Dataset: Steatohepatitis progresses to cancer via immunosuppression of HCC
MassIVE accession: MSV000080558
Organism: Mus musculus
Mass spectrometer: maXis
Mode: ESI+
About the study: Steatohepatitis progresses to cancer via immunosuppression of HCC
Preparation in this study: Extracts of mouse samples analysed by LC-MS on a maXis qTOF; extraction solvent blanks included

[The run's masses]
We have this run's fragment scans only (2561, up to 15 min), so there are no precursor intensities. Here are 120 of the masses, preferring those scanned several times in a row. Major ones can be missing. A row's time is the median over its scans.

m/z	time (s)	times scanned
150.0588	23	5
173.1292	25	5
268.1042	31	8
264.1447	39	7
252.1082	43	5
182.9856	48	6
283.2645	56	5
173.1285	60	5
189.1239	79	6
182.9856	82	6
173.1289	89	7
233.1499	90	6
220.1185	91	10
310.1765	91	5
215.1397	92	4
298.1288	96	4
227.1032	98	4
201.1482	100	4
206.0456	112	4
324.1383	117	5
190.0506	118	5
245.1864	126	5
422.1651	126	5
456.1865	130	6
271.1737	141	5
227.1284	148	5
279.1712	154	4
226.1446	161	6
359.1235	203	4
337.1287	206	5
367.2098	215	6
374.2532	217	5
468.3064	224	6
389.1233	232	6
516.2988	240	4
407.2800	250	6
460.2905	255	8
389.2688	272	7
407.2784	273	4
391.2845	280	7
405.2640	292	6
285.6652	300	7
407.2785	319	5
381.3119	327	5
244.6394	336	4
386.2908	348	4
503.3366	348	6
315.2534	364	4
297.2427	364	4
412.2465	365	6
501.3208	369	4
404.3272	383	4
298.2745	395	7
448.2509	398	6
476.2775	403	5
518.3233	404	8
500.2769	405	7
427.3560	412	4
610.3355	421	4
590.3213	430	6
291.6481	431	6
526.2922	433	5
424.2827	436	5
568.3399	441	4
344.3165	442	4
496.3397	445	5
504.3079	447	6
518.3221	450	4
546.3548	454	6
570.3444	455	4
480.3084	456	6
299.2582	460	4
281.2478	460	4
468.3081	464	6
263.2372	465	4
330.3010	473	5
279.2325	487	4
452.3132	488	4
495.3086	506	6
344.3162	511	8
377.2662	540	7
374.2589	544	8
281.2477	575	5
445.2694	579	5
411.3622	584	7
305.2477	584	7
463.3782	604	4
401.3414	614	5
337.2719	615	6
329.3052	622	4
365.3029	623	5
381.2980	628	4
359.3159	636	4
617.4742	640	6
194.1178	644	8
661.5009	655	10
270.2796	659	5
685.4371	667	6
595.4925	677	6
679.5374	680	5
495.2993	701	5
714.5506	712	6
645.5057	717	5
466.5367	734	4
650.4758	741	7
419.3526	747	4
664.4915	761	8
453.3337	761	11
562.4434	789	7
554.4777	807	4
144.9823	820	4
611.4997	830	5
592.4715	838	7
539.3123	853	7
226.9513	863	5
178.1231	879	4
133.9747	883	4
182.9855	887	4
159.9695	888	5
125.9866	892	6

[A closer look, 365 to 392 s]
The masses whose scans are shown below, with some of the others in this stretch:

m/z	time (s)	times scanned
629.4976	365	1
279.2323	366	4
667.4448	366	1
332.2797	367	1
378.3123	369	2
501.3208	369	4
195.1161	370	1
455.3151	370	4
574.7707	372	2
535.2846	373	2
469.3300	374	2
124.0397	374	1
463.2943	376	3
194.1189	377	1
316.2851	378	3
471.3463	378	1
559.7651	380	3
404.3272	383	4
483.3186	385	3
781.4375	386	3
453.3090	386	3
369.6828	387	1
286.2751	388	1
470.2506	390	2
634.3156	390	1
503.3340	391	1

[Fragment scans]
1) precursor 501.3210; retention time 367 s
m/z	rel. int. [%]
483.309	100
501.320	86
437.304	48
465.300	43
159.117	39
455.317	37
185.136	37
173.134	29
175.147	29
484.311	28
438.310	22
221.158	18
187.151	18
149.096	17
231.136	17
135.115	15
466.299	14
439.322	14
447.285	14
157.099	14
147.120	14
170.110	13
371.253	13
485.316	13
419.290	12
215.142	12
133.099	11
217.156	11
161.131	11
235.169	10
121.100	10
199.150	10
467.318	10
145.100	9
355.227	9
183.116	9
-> Ion formula C30H45O6+; adduct and structure open. This scan alone may not settle the call.

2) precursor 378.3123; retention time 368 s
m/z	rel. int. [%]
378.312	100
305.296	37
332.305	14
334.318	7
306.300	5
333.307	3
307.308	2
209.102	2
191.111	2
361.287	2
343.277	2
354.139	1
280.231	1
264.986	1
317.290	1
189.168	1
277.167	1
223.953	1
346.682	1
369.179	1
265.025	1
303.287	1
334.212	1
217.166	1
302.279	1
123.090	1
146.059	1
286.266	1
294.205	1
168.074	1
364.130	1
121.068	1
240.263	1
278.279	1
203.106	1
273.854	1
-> Ion formula probably C22H40N3O2+. This scan alone may not settle the call. (p = 0.79).
Annotated peaks: 305.296: C20H37N2+ loss of C2H3NO2; 361.287: C22H37N2O2+ loss of NH3; 378.312: precursor

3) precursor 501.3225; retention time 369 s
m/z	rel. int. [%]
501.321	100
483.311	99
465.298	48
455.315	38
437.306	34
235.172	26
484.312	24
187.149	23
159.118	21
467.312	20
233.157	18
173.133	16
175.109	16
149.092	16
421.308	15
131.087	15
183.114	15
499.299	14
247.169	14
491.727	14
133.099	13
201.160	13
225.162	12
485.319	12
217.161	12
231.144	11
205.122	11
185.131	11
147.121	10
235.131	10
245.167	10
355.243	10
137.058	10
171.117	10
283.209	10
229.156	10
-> Ion formula probably C30H45O6+.

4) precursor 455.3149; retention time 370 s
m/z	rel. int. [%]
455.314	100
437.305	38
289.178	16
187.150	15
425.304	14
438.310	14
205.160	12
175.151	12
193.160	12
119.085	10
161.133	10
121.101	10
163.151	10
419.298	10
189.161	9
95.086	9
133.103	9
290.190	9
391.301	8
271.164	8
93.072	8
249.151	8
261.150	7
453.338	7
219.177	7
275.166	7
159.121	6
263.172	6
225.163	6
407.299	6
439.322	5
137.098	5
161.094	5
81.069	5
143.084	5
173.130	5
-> Ion formula C29H43O4+; adduct and structure open.

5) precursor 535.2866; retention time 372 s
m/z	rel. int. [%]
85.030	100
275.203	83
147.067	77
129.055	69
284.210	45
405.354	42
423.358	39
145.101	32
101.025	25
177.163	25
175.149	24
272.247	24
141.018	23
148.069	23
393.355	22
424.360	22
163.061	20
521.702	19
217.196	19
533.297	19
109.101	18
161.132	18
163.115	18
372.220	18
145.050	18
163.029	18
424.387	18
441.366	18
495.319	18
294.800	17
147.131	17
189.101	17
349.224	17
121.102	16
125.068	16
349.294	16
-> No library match. Formula: undetermined. Low-mass fragments fit 161.132 C12H17+, 145.101 C11H13+, 109.101 C8H13+.

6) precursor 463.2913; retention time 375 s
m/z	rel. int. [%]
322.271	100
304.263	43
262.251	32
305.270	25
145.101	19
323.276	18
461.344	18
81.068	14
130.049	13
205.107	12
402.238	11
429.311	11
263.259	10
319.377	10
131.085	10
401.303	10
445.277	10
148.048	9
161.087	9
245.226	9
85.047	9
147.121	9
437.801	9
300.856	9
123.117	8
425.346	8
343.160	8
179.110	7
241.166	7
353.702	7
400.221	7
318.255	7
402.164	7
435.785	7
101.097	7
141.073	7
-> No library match. Formula: undetermined. Losses from the precursor: C2H8NO4P to 322.271. Low-mass fragments fit 131.085 C10H11+, 123.117 C9H15+, 101.097 C6H13O+.

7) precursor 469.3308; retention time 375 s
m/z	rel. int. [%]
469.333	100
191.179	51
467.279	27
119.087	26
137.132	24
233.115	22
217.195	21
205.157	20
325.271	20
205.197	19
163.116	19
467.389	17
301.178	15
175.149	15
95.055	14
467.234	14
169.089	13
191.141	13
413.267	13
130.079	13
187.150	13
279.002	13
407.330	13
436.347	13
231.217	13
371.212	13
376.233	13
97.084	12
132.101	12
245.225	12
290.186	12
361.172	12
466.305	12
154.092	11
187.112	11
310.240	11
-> Ion formula probably C30H45O4+.

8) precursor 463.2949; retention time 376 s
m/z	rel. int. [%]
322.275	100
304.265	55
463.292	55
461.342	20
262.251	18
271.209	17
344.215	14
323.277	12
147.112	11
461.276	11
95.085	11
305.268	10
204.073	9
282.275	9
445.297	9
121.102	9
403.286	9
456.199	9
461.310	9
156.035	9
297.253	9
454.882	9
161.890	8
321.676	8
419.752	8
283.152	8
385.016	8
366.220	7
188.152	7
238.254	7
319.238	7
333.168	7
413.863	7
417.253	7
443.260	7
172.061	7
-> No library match. Formula: undetermined. Losses from the precursor: C2H8NO4P to 322.275. Low-mass fragments fit 121.102 C9H13+.

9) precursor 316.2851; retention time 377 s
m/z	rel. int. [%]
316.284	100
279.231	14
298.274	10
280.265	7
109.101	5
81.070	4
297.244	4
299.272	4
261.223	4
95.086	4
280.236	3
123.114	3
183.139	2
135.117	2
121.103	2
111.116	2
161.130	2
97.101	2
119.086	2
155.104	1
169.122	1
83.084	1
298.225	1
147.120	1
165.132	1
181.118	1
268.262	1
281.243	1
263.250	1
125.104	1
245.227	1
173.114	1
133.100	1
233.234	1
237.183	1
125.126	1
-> Ion formula probably C18H38NO3+.

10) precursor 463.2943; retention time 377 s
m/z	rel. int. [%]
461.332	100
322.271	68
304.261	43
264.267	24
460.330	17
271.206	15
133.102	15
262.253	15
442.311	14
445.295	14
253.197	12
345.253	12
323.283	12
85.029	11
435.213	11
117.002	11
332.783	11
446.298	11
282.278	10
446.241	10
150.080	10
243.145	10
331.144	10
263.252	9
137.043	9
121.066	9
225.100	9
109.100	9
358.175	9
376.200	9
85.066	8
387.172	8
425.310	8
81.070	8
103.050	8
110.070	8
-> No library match. Formula: undetermined. Low-mass fragments fit 133.102 C10H13+, 121.066 C8H9O+, 85.066 C5H9O+, 85.029 C4H5O2+, 81.070 C6H9+.

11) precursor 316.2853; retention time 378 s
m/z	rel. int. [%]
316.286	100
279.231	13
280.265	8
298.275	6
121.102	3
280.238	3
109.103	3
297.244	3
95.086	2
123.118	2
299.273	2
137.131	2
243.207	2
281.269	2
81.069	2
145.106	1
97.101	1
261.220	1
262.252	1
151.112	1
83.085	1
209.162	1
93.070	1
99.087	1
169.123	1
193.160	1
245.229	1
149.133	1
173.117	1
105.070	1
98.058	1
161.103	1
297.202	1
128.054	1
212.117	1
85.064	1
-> Ion formula probably C18H38NO3+.

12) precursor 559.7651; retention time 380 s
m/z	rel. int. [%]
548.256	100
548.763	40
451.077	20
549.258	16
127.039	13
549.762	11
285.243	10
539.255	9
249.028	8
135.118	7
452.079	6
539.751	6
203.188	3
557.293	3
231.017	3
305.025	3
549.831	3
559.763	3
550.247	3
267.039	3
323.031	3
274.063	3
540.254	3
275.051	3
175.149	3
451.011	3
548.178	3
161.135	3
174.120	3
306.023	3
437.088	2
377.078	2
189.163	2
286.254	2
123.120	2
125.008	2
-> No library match. Formula: undetermined. Low-mass fragments fit 135.118 C10H15+, 127.039 C6H7O3+.

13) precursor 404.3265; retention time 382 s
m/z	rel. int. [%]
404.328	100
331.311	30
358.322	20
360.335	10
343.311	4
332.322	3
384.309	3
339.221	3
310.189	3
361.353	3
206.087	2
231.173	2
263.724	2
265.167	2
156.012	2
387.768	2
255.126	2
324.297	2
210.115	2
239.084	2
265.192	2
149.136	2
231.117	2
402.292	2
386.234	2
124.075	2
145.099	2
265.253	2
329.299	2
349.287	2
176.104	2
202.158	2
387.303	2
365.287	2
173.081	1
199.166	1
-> Ion formula probably C24H42N3O2+. This scan alone may not settle the call. (p = 0.82).
Annotated peaks: 265.192: C15H25N2O2+; 265.253: C18H33O+; 331.311: C22H39N2+ loss of C2H3NO2; 343.311: C23H39N2+ loss of CH3NO2; 349.287: C21H37N2O2+ loss of C3H5N; 358.322: C23H40N3+ loss of CH2O2; 387.303: C24H39N2O2+ loss of NH3; 404.328: precursor

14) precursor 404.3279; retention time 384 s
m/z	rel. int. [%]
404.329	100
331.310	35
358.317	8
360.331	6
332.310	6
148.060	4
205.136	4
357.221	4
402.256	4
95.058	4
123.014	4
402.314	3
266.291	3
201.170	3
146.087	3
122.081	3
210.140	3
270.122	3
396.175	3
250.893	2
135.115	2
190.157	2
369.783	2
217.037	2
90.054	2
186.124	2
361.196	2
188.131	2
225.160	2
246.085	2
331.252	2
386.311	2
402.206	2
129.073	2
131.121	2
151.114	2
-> Ion formula probably C24H42N3O2+. This scan alone may not settle the call. (p = 0.82).
Annotated peaks: 186.124: C8H16N3O2+; 225.160: C12H21N2O2+; 331.310: C22H39N2+ loss of C2H3NO2; 332.310: C23H40O+•; 404.329: precursor

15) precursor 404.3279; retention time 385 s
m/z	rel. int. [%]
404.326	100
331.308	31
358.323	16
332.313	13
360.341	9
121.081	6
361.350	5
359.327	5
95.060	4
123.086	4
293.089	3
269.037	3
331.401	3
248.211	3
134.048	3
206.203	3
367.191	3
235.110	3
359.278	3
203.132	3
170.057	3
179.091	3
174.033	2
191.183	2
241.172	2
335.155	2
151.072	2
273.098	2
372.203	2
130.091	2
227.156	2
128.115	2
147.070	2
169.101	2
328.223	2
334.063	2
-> Ion formula C24H42N3O2+; adduct and structure open. This scan alone may not settle the call.

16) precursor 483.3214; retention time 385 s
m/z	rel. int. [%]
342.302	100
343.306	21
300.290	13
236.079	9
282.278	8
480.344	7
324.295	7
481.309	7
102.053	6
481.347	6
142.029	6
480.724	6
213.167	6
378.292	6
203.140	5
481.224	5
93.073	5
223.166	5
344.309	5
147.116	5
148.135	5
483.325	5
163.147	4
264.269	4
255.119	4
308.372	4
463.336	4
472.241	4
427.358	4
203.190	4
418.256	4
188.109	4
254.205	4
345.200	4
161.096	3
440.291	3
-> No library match. Tentative formulas, best first: C29H43N2O4+, score 0.19. Losses from the precursor: C2H8NO4P to 342.302.

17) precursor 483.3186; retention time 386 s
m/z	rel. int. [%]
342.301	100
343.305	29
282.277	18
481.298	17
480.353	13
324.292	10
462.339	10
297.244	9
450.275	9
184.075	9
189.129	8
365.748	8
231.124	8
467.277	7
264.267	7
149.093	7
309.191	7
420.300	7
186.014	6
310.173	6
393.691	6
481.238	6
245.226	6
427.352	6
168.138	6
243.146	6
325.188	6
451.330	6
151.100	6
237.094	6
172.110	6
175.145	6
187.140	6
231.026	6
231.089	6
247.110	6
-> Ion formula probably C22H48N2O7P+. This scan alone may not settle the call. (p = 0.88).
Annotated peaks: 149.093: C5H13N2O3+; 175.145: C8H19N2O2+; 231.089: C9H16N2O3P+; 245.226: C18H29+; 247.110: C11H20O4P+; 297.244: C18H33O3+; 324.292: C20H38NO2+; 325.188: C13H30N2O5P+; 342.301: C20H40NO3+

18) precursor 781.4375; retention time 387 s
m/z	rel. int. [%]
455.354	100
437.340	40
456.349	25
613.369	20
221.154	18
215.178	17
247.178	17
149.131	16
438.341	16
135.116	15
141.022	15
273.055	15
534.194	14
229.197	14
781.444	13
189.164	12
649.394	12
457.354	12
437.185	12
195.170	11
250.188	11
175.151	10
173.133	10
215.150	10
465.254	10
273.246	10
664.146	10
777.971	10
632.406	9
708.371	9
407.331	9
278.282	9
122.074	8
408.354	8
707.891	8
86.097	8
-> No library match. Formula: undetermined. Low-mass fragments fit 173.133 C13H17+, 86.097 C5H12N+.

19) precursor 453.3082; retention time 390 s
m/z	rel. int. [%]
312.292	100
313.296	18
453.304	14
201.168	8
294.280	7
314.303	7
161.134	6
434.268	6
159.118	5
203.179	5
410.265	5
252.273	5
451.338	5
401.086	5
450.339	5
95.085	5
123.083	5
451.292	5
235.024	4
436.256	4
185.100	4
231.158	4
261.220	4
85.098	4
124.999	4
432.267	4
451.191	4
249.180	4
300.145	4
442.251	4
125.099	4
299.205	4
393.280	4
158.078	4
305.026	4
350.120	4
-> Tentatively the lipid PE-Cer 19:0;O2 (C21H45N2O6P, [M+H]+). (p = 0.60).
Annotated peaks: 124.999: C4HN2O3+; 159.118: C12H15+; 161.134: C12H17+; 294.280: C19H36NO+; 312.292: C19H38NO2+

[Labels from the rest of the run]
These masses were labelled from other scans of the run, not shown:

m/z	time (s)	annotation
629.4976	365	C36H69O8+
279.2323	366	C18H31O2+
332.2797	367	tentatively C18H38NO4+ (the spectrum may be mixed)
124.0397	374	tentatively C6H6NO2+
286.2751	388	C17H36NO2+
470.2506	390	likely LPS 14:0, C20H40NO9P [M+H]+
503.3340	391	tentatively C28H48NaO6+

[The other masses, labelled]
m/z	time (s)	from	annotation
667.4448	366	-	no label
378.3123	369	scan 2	tentatively C22H40N3O2+
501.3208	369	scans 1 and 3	probably C30H45O6+
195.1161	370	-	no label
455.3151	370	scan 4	probably C29H43O4+
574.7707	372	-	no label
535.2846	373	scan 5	no label
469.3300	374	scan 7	tentatively C30H45O4+
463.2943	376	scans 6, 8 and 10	no label
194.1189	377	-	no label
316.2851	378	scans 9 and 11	tentatively C18H38NO3+
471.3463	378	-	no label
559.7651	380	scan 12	no label
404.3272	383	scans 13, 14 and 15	tentatively C24H42N3O2+
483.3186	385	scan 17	tentatively C22H48N2O7P+
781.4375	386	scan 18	no label
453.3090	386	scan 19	tentatively PE-Cer 19:0;O2, C21H45N2O6P [M+H]+
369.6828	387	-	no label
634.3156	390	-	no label